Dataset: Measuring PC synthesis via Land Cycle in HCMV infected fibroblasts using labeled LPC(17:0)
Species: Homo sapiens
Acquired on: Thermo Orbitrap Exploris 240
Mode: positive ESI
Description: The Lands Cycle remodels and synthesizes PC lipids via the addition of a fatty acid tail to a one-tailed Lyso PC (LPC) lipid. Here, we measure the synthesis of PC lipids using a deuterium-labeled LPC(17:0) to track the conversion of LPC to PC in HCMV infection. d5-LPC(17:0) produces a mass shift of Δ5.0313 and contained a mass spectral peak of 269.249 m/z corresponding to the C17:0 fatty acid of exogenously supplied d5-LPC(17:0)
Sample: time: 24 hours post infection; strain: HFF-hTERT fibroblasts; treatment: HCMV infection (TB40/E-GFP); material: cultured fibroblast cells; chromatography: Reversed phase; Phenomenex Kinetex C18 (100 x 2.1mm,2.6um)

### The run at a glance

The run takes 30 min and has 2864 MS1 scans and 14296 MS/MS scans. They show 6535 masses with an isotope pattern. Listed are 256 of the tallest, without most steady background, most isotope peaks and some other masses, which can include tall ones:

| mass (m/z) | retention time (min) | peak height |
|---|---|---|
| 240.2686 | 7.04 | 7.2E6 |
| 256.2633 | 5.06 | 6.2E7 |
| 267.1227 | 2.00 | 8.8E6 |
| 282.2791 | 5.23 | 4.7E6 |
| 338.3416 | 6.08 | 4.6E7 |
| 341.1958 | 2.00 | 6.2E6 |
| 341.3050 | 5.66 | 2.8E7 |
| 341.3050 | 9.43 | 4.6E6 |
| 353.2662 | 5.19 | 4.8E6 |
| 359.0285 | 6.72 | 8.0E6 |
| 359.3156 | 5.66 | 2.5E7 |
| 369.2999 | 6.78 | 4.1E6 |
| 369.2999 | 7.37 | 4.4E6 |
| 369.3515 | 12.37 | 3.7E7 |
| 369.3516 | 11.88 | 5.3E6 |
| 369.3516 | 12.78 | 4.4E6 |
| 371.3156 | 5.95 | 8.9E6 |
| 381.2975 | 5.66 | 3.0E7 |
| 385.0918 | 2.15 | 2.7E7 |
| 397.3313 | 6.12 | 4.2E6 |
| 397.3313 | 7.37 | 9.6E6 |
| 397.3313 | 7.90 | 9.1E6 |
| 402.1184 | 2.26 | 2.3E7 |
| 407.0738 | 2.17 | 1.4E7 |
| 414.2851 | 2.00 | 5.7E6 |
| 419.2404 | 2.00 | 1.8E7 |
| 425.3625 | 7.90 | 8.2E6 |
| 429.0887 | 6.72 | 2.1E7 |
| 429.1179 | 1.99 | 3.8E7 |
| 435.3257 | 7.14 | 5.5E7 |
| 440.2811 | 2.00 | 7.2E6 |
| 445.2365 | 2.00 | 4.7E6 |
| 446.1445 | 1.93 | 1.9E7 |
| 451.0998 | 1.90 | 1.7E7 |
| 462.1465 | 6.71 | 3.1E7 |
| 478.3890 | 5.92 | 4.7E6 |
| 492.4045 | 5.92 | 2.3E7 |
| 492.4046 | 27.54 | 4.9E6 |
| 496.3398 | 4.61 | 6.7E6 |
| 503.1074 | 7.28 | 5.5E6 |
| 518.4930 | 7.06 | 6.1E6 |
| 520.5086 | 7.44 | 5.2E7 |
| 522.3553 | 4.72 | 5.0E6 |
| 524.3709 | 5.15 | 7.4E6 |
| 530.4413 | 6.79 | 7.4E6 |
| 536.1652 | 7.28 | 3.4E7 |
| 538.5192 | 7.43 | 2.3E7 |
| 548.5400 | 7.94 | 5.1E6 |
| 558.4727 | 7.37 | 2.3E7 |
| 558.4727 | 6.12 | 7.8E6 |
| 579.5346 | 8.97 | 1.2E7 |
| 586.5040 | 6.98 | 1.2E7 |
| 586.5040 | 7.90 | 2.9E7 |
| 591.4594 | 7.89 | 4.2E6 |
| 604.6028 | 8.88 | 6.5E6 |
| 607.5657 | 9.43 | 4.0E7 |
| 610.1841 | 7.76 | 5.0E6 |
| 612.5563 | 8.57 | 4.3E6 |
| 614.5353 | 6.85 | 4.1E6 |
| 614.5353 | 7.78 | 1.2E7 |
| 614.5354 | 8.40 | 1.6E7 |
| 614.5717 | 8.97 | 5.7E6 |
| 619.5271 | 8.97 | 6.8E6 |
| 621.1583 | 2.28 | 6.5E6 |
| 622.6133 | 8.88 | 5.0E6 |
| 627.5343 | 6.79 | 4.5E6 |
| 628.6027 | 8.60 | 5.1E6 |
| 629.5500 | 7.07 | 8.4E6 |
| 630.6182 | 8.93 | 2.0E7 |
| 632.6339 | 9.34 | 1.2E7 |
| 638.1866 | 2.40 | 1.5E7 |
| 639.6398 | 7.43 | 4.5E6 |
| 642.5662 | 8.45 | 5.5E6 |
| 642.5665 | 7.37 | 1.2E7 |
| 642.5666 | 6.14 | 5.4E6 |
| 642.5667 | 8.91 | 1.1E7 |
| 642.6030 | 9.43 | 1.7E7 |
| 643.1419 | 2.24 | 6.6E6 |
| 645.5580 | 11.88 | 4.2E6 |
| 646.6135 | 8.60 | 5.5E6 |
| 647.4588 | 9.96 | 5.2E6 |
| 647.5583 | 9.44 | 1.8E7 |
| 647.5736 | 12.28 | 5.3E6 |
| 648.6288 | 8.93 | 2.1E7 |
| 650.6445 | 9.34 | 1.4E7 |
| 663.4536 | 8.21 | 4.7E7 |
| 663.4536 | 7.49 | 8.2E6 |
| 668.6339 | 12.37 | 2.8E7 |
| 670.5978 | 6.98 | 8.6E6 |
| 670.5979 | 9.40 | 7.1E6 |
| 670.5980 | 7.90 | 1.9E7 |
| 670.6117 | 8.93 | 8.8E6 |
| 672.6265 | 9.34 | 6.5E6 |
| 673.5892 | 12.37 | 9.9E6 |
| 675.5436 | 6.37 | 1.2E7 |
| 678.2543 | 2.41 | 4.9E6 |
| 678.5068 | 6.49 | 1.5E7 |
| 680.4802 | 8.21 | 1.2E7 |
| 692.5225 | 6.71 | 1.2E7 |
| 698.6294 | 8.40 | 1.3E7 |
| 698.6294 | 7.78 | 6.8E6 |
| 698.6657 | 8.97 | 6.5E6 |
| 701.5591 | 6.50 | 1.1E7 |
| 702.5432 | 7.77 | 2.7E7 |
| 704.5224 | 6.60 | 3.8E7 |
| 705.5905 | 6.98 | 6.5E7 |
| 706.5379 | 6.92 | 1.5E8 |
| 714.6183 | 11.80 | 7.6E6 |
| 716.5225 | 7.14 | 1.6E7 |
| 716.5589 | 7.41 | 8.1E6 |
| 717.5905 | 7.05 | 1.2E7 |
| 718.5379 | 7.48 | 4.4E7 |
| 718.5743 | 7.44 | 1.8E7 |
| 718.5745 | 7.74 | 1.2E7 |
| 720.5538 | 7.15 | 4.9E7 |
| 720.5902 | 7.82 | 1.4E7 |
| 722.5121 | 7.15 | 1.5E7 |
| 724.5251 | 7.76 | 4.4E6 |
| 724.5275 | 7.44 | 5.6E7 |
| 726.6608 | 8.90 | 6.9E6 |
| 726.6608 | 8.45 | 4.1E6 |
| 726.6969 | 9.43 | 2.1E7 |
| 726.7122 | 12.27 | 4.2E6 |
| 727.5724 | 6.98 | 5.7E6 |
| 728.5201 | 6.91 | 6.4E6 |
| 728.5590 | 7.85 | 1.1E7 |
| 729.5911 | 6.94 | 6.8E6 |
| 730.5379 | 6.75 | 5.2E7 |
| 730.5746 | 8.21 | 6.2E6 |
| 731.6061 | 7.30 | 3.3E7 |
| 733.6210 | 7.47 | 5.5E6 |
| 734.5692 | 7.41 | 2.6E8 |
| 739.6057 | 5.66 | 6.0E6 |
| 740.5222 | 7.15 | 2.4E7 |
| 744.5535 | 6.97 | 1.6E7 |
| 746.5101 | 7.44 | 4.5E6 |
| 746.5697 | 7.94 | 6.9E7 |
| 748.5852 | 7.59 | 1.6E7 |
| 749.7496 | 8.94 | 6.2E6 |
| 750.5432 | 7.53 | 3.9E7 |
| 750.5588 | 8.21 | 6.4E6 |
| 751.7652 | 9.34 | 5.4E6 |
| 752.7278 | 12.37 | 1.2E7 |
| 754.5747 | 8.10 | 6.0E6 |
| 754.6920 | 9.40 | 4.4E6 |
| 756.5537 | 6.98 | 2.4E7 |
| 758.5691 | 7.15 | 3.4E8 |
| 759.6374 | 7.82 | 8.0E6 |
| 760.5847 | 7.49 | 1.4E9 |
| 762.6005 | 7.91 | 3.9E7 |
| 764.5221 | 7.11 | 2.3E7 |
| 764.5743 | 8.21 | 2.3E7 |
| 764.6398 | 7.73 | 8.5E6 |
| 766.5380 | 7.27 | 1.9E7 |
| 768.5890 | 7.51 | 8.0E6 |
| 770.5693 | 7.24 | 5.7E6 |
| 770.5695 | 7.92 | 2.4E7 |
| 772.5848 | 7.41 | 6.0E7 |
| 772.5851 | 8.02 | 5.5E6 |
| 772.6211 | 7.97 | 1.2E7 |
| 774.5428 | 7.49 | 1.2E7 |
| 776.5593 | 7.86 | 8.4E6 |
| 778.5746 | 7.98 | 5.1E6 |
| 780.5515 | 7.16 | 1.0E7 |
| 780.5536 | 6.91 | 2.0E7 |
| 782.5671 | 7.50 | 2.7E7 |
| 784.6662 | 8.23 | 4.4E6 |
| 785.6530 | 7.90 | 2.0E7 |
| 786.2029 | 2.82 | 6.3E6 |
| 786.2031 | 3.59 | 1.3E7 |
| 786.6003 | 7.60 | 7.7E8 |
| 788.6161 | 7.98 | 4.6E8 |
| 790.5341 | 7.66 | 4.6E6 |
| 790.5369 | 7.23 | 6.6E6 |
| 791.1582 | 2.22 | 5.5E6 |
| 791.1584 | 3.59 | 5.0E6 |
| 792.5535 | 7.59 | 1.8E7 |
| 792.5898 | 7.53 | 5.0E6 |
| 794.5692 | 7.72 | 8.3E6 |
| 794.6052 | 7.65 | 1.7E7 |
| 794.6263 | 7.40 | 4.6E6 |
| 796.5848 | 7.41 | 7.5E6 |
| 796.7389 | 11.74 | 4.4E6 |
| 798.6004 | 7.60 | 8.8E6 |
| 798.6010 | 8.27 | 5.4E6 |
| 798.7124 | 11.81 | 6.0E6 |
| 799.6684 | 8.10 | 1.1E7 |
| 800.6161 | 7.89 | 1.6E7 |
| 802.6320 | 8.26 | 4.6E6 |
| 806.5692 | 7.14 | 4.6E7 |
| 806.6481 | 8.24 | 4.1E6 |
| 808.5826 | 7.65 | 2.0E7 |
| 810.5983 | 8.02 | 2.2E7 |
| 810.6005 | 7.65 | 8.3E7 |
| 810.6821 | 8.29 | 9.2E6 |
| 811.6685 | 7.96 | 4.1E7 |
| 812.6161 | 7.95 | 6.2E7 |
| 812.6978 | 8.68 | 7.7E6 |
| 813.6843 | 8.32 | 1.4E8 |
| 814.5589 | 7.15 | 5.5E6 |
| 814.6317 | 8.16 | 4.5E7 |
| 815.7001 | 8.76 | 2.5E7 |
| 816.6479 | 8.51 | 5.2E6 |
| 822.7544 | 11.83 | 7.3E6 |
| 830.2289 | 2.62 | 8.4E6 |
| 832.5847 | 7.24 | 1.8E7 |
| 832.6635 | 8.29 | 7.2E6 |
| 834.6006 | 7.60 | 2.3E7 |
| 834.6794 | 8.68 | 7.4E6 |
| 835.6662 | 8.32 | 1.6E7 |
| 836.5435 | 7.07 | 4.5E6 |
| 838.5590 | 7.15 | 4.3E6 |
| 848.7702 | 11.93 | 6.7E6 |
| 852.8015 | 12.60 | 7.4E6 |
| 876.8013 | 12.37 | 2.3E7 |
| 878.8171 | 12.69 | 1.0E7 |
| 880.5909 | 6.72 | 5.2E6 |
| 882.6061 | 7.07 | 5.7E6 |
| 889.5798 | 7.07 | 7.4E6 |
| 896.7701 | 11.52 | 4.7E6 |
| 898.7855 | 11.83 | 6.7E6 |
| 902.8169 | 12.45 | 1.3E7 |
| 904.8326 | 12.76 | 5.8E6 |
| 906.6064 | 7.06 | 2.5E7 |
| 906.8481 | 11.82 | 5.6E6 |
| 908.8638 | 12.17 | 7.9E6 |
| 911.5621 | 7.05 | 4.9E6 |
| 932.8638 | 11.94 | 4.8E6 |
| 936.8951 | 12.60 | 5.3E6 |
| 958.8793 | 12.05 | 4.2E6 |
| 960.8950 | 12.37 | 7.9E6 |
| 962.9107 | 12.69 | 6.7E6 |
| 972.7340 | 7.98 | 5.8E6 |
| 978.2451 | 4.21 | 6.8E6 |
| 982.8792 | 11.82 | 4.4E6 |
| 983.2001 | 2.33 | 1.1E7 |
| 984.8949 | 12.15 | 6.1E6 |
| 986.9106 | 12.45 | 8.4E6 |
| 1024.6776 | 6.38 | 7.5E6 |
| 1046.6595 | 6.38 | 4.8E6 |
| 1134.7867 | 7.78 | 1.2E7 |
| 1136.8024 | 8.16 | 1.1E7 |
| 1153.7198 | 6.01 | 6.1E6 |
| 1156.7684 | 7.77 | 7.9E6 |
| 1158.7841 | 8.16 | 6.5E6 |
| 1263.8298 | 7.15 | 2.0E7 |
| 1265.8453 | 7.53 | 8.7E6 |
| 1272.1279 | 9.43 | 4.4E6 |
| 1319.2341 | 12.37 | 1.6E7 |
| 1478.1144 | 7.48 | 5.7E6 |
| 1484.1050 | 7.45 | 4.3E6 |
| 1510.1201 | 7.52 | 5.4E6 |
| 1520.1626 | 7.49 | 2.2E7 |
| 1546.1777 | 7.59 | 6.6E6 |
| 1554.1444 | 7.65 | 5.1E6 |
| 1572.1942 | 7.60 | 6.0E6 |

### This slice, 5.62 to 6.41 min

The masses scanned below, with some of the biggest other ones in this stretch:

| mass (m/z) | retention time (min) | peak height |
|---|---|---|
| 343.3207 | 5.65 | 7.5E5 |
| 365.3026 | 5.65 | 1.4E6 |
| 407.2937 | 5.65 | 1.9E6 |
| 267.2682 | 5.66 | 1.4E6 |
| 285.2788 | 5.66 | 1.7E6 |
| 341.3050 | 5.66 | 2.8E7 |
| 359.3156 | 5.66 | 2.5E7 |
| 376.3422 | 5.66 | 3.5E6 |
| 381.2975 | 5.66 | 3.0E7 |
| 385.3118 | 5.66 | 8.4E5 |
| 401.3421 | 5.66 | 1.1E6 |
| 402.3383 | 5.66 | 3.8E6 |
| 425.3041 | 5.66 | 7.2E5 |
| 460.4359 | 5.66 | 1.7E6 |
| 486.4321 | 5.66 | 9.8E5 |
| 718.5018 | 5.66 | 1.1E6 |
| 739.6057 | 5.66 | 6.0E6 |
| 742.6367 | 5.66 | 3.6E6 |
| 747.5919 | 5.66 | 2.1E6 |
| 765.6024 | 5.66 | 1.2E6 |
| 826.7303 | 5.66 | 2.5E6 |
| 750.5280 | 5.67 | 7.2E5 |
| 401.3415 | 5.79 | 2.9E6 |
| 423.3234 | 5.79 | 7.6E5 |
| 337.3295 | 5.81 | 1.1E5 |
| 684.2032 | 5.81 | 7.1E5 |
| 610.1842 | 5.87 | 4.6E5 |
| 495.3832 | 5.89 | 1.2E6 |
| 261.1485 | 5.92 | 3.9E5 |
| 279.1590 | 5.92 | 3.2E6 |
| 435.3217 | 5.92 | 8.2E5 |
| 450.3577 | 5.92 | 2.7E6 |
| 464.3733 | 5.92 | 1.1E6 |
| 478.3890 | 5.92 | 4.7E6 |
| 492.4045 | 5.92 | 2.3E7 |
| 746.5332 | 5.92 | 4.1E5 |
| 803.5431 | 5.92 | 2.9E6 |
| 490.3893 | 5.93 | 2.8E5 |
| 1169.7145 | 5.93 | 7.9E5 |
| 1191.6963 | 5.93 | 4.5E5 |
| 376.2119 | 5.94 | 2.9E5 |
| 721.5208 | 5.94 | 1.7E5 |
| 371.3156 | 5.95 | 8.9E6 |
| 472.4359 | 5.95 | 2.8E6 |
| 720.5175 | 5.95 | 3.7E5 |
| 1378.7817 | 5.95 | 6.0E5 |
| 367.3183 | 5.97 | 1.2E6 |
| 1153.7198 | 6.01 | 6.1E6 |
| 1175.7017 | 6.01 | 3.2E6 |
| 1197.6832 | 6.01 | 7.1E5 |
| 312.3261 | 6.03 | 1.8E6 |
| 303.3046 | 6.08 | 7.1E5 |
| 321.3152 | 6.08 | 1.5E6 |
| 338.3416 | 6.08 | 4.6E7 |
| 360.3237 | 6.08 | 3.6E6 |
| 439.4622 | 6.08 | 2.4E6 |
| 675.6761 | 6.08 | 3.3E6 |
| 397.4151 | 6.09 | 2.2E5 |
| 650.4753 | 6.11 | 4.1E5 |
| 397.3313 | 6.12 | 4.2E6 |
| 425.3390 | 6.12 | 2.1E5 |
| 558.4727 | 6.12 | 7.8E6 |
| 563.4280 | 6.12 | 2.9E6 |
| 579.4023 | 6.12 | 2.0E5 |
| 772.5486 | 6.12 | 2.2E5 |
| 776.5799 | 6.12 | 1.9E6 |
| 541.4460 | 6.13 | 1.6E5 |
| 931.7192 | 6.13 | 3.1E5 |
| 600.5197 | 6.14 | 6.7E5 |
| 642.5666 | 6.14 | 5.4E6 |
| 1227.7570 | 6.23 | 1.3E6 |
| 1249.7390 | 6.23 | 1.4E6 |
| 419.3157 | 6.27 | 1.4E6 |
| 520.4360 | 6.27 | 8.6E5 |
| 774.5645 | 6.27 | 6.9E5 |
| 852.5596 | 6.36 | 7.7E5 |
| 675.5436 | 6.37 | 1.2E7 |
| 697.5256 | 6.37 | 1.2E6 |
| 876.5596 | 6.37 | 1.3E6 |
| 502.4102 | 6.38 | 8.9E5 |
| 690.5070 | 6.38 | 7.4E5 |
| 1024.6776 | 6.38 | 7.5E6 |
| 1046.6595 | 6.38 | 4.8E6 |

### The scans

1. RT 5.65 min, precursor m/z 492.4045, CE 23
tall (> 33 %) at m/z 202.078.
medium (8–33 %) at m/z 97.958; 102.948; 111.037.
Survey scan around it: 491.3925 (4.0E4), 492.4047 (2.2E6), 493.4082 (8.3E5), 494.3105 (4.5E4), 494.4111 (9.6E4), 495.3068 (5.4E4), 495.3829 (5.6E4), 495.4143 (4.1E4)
Tentative composition C30H54NO4+. A better scan would help confirm this.

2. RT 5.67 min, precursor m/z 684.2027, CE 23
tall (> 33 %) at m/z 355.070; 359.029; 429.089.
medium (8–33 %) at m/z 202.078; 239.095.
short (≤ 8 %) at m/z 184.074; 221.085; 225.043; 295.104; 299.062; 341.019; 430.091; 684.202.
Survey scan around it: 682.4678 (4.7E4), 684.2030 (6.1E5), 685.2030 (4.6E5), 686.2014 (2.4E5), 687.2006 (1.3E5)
Likely siloxane background ion. Estimated probability 0.95.

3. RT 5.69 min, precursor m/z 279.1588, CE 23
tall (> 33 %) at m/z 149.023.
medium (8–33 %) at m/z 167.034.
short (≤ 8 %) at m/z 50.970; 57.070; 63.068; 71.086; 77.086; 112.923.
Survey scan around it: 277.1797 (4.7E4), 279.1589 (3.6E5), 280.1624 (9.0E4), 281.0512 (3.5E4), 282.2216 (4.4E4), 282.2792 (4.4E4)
Tentatively MEHP, CCCCC(CC)COC(=O)c1ccccc1C(=O)O or a related isomer (C16H22O4, [M+H]+). Estimated probability 0.67. Likely class: Benzene and substituted derivatives.
Assigned peaks:
167.034: C8H7O4+
149.023: C8H5O3+
71.086: C5H11+
57.070: C4H9+
Chance of each structure for C16H22O4 [M+H]+:
MEHP, CCCCC(CC)COC(=O)c1ccccc1C(=O)O (33%)
Octyl hydrogen phthalate, CCCCCCCCOC(=O)c1ccccc1C(=O)O (4%)
not listed (63%)

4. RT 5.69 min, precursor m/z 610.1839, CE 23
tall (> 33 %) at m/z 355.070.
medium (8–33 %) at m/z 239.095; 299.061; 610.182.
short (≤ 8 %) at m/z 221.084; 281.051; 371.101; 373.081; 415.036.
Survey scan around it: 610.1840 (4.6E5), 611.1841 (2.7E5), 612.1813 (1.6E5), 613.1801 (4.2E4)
Likely siloxane background ion. Estimated probability 0.95.

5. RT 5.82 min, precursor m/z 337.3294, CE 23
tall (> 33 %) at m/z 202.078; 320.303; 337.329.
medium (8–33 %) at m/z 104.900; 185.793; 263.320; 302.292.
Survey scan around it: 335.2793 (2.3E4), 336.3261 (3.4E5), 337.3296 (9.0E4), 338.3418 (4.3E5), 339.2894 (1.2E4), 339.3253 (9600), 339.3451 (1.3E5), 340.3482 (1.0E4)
Tentative composition C22H42NO+. What was isolated is the M+1 isotope of that ion.

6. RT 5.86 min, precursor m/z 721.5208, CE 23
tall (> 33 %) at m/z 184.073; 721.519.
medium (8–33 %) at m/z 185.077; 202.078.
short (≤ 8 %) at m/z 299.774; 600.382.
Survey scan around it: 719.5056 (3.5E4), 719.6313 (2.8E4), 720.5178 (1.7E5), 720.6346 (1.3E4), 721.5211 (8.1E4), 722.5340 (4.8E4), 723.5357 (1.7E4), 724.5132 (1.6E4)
Likely the lipid PS O-32:1 (C38H74NO9P, [M+H]+). What was isolated is the M+1 isotope of that ion. Estimated probability 0.82.

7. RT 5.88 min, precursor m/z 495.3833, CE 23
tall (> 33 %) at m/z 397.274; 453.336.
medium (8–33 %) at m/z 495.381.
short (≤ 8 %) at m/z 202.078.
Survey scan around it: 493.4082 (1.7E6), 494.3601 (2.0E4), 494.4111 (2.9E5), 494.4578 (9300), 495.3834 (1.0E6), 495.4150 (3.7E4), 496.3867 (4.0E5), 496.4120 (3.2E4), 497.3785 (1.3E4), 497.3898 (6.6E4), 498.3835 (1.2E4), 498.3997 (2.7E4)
Tentative composition C33H51O3+. Estimated probability 0.77.
Assigned peaks:
495.381: C33H51O3+ (precursor)
453.336: C30H45O3+ (C3H6 lost)
397.274: C26H37O3+ (C7H14 lost)

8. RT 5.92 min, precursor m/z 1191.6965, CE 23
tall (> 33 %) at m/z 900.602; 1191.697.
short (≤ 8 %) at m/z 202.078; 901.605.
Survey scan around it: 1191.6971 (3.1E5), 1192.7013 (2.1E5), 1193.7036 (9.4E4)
Tentatively GM3 t18:0/16:1, CCCCCCCCCC=CCCCCC(=O)NC(COC1OC(CO)C(OC2OC(CO)C(O)C(OC3(C(=O)O)CC(O)C(NC(C)=O)C(C(O)C(O)CO)O3)C2O)C(O)C1O)C(O)C(O)CCCCCCCCCCCCCC or a related isomer (C57H104N2O22, [M+Na]+). A better scan would help confirm this. Estimated probability 0.51.

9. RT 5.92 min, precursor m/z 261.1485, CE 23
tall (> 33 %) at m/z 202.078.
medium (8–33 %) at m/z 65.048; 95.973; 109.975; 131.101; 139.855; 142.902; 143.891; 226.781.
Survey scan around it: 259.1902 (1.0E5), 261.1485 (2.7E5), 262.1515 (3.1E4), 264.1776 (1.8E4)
Composition C16H21O3+; not identified further. This ion alone may not settle the call. Much of the strong signal is not assigned to this ion.

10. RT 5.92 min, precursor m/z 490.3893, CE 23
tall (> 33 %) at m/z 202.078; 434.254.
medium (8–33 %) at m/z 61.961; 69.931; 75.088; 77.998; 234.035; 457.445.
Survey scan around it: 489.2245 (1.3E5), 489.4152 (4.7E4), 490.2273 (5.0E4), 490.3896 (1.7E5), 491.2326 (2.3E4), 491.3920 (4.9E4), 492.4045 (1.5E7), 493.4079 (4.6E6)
Tentative composition C30H52NO4+.

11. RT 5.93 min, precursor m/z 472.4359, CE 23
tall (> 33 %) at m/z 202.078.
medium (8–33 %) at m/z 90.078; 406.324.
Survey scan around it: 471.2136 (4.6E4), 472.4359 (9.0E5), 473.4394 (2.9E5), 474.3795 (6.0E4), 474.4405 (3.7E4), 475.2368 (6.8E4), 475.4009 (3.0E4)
Tentative composition C28H58NO4+. A better scan would help confirm this.

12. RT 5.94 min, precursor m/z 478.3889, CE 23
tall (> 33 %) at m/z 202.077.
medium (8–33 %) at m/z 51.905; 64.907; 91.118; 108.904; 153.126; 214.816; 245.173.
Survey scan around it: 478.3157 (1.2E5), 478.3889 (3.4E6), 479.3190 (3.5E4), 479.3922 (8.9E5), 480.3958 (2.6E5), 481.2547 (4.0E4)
Composition C29H52NO4+; not identified further. A better scan would help confirm this.

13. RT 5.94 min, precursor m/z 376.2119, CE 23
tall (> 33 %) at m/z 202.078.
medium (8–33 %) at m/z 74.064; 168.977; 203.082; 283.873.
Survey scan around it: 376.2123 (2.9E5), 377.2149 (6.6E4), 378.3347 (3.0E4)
Tentative composition C21H30NO5+. Estimated probability 0.54.
Assigned peaks:
202.078: C16H10+•

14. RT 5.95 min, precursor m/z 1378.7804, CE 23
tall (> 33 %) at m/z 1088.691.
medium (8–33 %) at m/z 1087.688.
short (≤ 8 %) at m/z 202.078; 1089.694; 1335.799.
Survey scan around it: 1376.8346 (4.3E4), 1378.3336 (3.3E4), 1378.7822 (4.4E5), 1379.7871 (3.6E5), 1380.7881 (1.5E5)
Likely formula C65H117N3O26 ([M+Na]+, ion C65H117N3NaO26+). A better scan would help confirm this. Estimated probability 0.78.
Chance of each structure for C65H117N3O26 [M+Na]+:
GM2 d18:1/16:0, CCCCCCCCCCCCCC=CC(O)C(COC1OC(CO)C(OC2OC(CO)C(OC3OC(CO)C(O)C(O)C3NC(C)=O)C(OC3(C(=O)O)CC(O)C(NC(C)=O)C(C(O)C(O)CO)O3)C2O)C(O)C1O)NC(=O)CCCCCCCCCCCCCCC (33%)
GM2 d20:0/14:1, CCCCC=CCCCCCCCC(=O)NC(COC1OC(CO)C(OC2OC(CO)C(OC3OC(CO)C(O)C(O)C3NC(C)=O)C(OC3(C(=O)O)CC(O)C(NC(C)=O)C(C(O)C(O)CO)O3)C2O)C(O)C1O)C(O)CCCCCCCCCCCCCCCCC (11%)
CCCCCCCCCCCCCC=CC(O)C(COC1OC(CO)C(OC2OC(CO)C(OC3OC(COC4(C(=O)O)CC(O)C(NC(C)=O)C(C(O)C(O)CO)O4)C(O)C(O)C3NC(C)=O)C(O)C2O)C(O)C1O)NC(=O)CCCCCCCCCCCCCCC (4%)
not listed (52%)

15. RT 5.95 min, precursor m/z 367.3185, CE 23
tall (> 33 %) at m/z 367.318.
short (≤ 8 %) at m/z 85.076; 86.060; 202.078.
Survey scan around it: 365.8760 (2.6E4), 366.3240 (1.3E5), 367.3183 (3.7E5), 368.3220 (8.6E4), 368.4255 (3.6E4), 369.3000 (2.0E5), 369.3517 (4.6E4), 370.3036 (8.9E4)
Tentative composition C21H44NaO3+. This ion alone may not settle the call.

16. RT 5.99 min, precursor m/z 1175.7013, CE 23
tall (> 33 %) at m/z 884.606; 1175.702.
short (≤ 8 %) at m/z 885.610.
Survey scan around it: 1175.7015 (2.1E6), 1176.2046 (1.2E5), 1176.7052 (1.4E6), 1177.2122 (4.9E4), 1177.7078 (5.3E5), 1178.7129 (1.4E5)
Tentatively CCCCCCCCCCC=CC(O)C(COC1OC(CO)C(OC2OC(CO)C(O)C(OC3(C(=O)O)CC(O)C(NC(C)=O)C(C(O)C(O)CO)O3)C2O)C(O)C1O)NC(=O)CCCCCCCCCCCCCCCCCC or a related isomer (C57H104N2O21, [M+Na]+). Estimated probability 0.52. Likely class: Sphingolipids.

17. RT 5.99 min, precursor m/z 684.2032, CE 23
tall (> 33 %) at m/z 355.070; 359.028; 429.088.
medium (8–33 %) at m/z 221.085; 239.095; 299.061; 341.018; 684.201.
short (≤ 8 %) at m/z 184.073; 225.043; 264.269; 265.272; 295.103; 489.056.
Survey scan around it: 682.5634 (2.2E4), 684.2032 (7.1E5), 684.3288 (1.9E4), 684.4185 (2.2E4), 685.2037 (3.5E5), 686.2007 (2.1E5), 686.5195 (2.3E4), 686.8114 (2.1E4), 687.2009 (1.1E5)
Likely siloxane background ion. Estimated probability 0.95.

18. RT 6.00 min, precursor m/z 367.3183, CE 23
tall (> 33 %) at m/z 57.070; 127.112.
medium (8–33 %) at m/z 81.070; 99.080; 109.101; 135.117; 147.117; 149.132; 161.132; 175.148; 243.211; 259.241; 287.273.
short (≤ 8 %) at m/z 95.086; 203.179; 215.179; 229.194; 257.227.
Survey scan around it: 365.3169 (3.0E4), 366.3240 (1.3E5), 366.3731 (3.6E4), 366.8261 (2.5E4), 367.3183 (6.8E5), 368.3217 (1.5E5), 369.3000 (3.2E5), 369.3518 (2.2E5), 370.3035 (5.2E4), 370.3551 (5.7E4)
Tentative composition C21H44NaO3+. This ion alone may not settle the call. Estimated probability 0.81.
Assigned peaks:
149.132: C11H17+
135.117: C10H15+
127.112: C8H15O+
109.101: C8H13+
99.080: C6H11O+
95.086: C7H11+
81.070: C6H9+
57.070: C4H9+

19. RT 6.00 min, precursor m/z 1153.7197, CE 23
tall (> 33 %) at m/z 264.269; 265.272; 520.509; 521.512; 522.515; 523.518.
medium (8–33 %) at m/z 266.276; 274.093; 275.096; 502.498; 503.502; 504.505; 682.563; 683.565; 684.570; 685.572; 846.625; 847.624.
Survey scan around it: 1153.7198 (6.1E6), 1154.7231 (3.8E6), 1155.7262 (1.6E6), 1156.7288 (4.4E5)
Comes out with scan 16, and together they fit one molecule, C57H104N2O21, as [M+Na]+ there and [M+H]+ here. The ion is then C57H105N2O21+.

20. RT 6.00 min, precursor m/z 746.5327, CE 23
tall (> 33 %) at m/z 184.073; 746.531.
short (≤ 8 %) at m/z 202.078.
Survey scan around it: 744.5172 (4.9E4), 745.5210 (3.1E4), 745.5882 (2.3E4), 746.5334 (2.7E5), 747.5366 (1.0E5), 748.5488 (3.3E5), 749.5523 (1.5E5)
Likely the lipid PC 32:2;O (C40H76NO9P, [M+H]+). Estimated probability 0.72.
Assigned peaks:
746.531: C40H77NO9P+ (precursor)
184.073: C5H15NO4P+

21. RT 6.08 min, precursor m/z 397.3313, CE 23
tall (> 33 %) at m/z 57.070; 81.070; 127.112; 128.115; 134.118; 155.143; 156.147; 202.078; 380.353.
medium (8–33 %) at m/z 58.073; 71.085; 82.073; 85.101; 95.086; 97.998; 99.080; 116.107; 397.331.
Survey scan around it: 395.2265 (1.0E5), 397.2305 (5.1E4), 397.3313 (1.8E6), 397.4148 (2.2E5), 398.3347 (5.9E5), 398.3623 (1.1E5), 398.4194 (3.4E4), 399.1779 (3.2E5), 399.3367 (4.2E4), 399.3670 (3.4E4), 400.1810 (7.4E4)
Tentative composition C24H45O4+. A better scan would help confirm this. Estimated probability 0.79.
Assigned peaks:
397.331: C24H45O4+ (precursor)
155.143: C10H19O+
127.112: C8H15O+
99.080: C6H11O+
95.086: C7H11+
85.101: C6H13+
81.070: C6H9+
71.085: C5H11+
57.070: C4H9+

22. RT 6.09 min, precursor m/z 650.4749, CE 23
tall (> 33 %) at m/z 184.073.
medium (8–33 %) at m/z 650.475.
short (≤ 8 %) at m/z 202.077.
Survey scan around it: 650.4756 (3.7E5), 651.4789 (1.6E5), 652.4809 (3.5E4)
Likely the lipid PC 26:0 (C34H68NO8P, [M+H]+). Estimated probability 0.72.
Assigned peaks:
650.475: C34H69NO8P+ (precursor)
184.073: C5H15NO4P+

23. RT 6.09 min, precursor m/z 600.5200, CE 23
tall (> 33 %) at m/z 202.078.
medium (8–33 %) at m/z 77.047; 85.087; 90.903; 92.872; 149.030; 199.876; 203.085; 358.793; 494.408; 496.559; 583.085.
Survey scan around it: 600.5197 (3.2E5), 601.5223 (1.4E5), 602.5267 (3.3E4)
Composition C35H70NO6+; not identified further. A better scan would help confirm this.

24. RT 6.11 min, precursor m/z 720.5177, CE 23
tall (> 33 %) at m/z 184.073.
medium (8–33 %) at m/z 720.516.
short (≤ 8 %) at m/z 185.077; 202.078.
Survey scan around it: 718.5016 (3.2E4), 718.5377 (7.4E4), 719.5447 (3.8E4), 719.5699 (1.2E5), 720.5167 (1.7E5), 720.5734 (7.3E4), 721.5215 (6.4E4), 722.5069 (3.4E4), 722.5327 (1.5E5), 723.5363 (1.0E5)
Tentative composition C38H75NO9P+. Estimated probability 0.57.
Assigned peaks:
720.516: C38H75NO9P+ (precursor)
184.073: C5H15NO4P+

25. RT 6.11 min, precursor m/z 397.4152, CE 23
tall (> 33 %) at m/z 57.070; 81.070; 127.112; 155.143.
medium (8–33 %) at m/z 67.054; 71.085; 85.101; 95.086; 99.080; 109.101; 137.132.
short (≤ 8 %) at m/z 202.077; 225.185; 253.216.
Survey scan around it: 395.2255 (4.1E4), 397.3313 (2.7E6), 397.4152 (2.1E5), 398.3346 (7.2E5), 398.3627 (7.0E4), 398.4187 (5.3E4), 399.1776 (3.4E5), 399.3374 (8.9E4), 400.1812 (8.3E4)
No confident formula. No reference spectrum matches. The spectrum may be mixed.

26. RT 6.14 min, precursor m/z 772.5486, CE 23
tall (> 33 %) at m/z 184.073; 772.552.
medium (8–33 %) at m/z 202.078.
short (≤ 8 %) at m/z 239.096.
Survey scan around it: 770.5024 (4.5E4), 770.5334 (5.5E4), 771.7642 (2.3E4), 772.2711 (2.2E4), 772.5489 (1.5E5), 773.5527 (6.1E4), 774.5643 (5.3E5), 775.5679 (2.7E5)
Likely the lipid PC 34:3;O (C42H78NO9P, [M+H]+). Estimated probability 0.71.
Assigned peaks:
772.552: C42H79NO9P+ (precursor)
184.073: C5H15NO4P+

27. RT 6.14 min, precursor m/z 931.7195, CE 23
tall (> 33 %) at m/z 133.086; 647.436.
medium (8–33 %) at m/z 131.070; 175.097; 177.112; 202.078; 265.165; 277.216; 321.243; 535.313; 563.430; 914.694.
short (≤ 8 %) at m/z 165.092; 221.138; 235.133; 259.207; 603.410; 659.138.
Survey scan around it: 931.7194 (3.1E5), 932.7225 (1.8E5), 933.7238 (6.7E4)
No confident formula. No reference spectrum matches.

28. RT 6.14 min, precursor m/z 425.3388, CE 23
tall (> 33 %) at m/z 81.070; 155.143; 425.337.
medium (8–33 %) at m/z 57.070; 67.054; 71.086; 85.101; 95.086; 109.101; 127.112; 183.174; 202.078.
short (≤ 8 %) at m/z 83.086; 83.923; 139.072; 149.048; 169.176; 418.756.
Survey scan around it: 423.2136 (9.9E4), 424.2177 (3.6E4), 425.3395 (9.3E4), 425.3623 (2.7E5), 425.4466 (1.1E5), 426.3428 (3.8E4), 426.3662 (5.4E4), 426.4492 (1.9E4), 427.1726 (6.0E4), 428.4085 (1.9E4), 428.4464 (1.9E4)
Candidate ion formulas, none certain: C27H46NaO2+, score 0.32. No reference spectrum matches. The spectrum may be mixed.

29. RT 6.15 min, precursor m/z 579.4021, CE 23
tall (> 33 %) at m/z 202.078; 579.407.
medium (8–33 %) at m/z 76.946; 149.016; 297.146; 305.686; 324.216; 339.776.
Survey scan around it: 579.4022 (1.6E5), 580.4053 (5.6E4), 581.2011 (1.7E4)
Tentative composition C32H60KO6+. This ion alone may not settle the call.

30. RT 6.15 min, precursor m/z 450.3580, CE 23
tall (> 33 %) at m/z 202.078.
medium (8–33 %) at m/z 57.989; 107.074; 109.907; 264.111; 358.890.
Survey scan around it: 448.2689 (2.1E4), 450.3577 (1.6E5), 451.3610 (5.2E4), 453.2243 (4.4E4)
Tentative composition C27H48NO4+. A better scan would help confirm this.

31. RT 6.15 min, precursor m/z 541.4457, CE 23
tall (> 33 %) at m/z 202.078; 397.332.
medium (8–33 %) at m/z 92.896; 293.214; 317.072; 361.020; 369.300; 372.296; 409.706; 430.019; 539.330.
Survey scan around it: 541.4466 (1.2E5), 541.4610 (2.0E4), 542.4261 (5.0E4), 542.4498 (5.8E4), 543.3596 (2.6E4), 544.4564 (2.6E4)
Appears at about the same time as scan 29, and together they fit one molecule, C32H60O6, as [M+K]+ there and [M+H]+ here. So this ion is probably C32H61O6+.

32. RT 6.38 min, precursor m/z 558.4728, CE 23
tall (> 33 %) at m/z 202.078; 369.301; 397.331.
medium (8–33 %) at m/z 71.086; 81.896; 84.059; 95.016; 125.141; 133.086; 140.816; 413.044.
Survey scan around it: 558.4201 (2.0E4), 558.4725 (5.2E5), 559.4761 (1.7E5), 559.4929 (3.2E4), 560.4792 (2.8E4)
This mass peaks at the same time as that of scan 29, and the two masses fit one molecule, C32H60O6, as [M+K]+ there and [M+NH4]+ here. So this ion is probably C32H64NO6+.
Assigned peaks:
397.331: C24H45O4+
369.301: C22H41O4+
71.086: C5H11+
Chance of each structure for C32H60O6 [M+NH4]+:
2,2-bis(octanoyloxymethyl)butyl decanoate, CCCCCCCCCC(=O)OCC(CC)(COC(=O)CCCCCCC)COC(=O)CCCCCCC (8%)
not listed (92%)

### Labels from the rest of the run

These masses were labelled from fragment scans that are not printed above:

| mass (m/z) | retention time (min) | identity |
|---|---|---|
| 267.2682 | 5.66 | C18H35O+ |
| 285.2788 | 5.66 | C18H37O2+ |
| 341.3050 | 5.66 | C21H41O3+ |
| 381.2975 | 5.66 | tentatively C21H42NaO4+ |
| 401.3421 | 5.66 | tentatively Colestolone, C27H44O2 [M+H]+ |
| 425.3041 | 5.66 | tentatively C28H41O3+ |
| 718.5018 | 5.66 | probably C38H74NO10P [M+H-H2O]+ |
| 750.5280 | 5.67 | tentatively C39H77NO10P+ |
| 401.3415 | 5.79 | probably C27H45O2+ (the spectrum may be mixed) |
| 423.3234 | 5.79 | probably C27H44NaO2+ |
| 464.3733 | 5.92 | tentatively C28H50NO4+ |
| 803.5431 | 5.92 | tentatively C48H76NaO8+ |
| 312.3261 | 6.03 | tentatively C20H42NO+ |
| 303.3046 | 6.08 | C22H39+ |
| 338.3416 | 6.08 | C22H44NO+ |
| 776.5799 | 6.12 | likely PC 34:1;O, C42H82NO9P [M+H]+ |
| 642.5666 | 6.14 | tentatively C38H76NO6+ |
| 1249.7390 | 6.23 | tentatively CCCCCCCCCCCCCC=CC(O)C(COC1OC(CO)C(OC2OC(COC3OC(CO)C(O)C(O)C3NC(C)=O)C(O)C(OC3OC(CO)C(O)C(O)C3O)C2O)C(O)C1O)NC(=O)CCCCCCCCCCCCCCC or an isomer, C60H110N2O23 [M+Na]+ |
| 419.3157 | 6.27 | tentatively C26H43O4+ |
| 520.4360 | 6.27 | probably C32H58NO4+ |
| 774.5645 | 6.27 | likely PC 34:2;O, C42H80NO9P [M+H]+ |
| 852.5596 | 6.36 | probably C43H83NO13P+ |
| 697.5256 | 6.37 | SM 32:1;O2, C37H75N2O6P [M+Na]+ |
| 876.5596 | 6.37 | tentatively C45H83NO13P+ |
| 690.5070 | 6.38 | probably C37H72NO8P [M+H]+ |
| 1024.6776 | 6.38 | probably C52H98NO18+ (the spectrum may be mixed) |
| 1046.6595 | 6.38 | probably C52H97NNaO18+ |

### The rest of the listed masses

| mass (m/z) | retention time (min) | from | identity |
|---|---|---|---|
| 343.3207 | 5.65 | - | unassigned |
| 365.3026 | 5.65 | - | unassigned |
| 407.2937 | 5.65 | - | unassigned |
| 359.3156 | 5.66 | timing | probably [M+H]+ of the molecule that gives 381.2975 (tentatively C21H42O4) |
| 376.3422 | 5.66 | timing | probably [M+NH4]+ of the molecule that gives 381.2975 (tentatively C21H42O4) |
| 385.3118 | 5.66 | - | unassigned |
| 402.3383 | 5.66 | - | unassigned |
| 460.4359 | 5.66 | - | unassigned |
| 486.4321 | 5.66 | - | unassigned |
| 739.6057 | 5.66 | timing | probably [2M+Na]+ of the molecule that gives 381.2975 (tentatively C21H42O4) |
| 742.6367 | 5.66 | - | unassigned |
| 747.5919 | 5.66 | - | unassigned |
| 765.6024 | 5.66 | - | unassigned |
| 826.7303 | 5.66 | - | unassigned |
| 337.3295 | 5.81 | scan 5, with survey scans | probably an isotope peak of 336.3262 |
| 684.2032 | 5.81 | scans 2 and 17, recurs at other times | probably a siloxane background ion (perhaps background, or a peak's tail) |
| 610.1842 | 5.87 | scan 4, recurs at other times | probably a siloxane background ion (perhaps background, or a peak's tail) |
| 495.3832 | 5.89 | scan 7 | tentatively C33H51O3+ |
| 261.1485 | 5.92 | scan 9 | probably C16H21O3+ (the spectrum may be mixed) |
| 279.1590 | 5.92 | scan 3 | tentatively MEHP or an isomer, C16H22O4 [M+H]+, usually a lab contaminant |
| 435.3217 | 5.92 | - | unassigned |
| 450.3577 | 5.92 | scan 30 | tentatively C27H48NO4+ |
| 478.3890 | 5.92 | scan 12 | probably C29H52NO4+ |
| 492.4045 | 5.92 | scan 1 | tentatively C30H54NO4+ |
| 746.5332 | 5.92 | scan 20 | likely PC 32:2;O, C40H76NO9P [M+H]+ |
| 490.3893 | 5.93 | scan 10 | tentatively C30H52NO4+ |
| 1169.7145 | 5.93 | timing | probably [M+H]+ of the molecule that gives 1191.6963 (tentatively GM3 t18:0/16:1 or an isomer) |
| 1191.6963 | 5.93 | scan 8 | tentatively GM3 t18:0/16:1 or an isomer, C57H104N2O22 [M+Na]+ |
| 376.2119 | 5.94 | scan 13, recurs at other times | tentatively C21H30NO5+ (perhaps background, or a peak's tail) |
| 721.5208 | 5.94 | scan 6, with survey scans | probably an isotope peak of 720.5175 |
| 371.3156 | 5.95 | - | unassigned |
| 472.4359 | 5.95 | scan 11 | tentatively C28H58NO4+ |
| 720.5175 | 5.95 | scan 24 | tentatively C38H75NO9P+ |
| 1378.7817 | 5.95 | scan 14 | probably C65H117N3O26 [M+Na]+ |
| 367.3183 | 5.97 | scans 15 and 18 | tentatively C21H44NaO3+ |
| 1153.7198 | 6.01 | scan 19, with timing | probably [M+H]+ of the molecule that gives 1175.7017 (C57H104N2O21) |
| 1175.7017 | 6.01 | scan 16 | tentatively CCCCCCCCCCC=CC(O)C(COC1OC(CO)C(OC2OC(CO)C(O)C(OC3(C(=O)O)CC(O)C(NC(C)=O)C(C(O)C(O)CO)O3)C2O)C(O)C1O)NC(=O)CCCCCCCCCCCCCCCCCC or an isomer, C57H104N2O21 [M+Na]+ |
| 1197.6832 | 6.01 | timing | probably [M+2Na-H]+ of the molecule that gives 1175.7017 (C57H104N2O21) |
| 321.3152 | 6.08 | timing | probably [M+H-NH3]+ of the molecule that gives 338.3416 (C22H43NO) |
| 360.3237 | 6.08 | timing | probably [M+Na]+ of the molecule that gives 338.3416 (C22H43NO) |
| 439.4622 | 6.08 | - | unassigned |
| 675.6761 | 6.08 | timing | probably [2M+H]+ of the molecule that gives 338.3416 (C22H43NO) |
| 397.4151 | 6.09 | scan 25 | unassigned |
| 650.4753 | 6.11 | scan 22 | likely PC 26:0, C34H68NO8P [M+H]+ |
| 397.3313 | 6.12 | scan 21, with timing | C24H45O4+, probably an in-source fragment of the molecule that gives 558.4727 (C32H60O6) |
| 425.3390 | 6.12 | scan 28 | unassigned |
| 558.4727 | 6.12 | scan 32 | probably C32H60O6 [M+NH4]+ |
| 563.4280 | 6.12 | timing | probably [M+Na]+ of the molecule that gives 558.4727 (C32H60O6) |
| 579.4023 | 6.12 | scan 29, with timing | probably [M+K]+ of the molecule that gives 558.4727 (C32H60O6) |
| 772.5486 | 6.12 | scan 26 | likely PC 34:3;O, C42H78NO9P [M+H]+ |
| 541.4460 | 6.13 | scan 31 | tentatively C32H61O6+ |
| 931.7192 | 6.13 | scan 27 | unassigned |
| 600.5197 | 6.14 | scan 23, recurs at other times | probably C35H70NO6+ (perhaps background, or a peak's tail) |
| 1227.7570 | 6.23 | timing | probably [M+H]+ of the molecule that gives 1249.7390 (C60H110N2O23) |
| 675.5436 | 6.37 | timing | probably [M+H]+ of the molecule that gives 697.5256 (SM 32:1;O2) |
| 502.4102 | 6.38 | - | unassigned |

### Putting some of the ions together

- At 5.66 min, 4 masses probably come from one molecule, C21H42O4: 381.2975 [M+Na]+, 359.3156 [M+H]+, 376.3422 [M+NH4]+ and 739.6057 [2M+Na]+.
- At 5.93 min, 2 masses probably come from one molecule, tentatively GM3 t18:0/16:1 or an isomer (C57H104N2O22): 1191.6963 [M+Na]+ and 1169.7145 [M+H]+.
- At 6.01 min, 3 masses probably come from one molecule, tentatively CCCCCCCCCCC=CC(O)C(COC1OC(CO)C(OC2OC(CO)C(O)C(OC3(C(=O)O)CC(O)C(NC(C)=O)C(C(O)C(O)CO)O3)C2O)C(O)C1O)NC(=O)CCCCCCCCCCCCCCCCCC or an isomer (C57H104N2O21): 1175.7017 [M+Na]+, 1153.7198 [M+H]+ and 1197.6832 [M+2Na-H]+.
- At 6.08 min, 4 masses probably come from one molecule, C22H43NO: 338.3416 [M+H]+, 360.3237 [M+Na]+, 675.6761 [2M+H]+ and 321.3152 [M+H-NH3]+.
- At 6.12 min, 4 masses probably come from one molecule, C32H60O6: 558.4727 [M+NH4]+, 563.4280 [M+Na]+, 579.4023 [M+K]+ and 397.3313 fragment.
- At 6.23 min, 2 masses probably come from one molecule, tentatively CCCCCCCCCCCCCC=CC(O)C(COC1OC(CO)C(OC2OC(COC3OC(CO)C(O)C(O)C3NC(C)=O)C(O)C(OC3OC(CO)C(O)C(O)C3O)C2O)C(O)C1O)NC(=O)CCCCCCCCCCCCCCC or an isomer (C60H110N2O23): 1249.7390 [M+Na]+ and 1227.7570 [M+H]+.
- At 6.37 min, 2 masses probably come from one molecule, SM 32:1;O2 (C37H75N2O6P): 697.5256 [M+Na]+ and 675.5436 [M+H]+.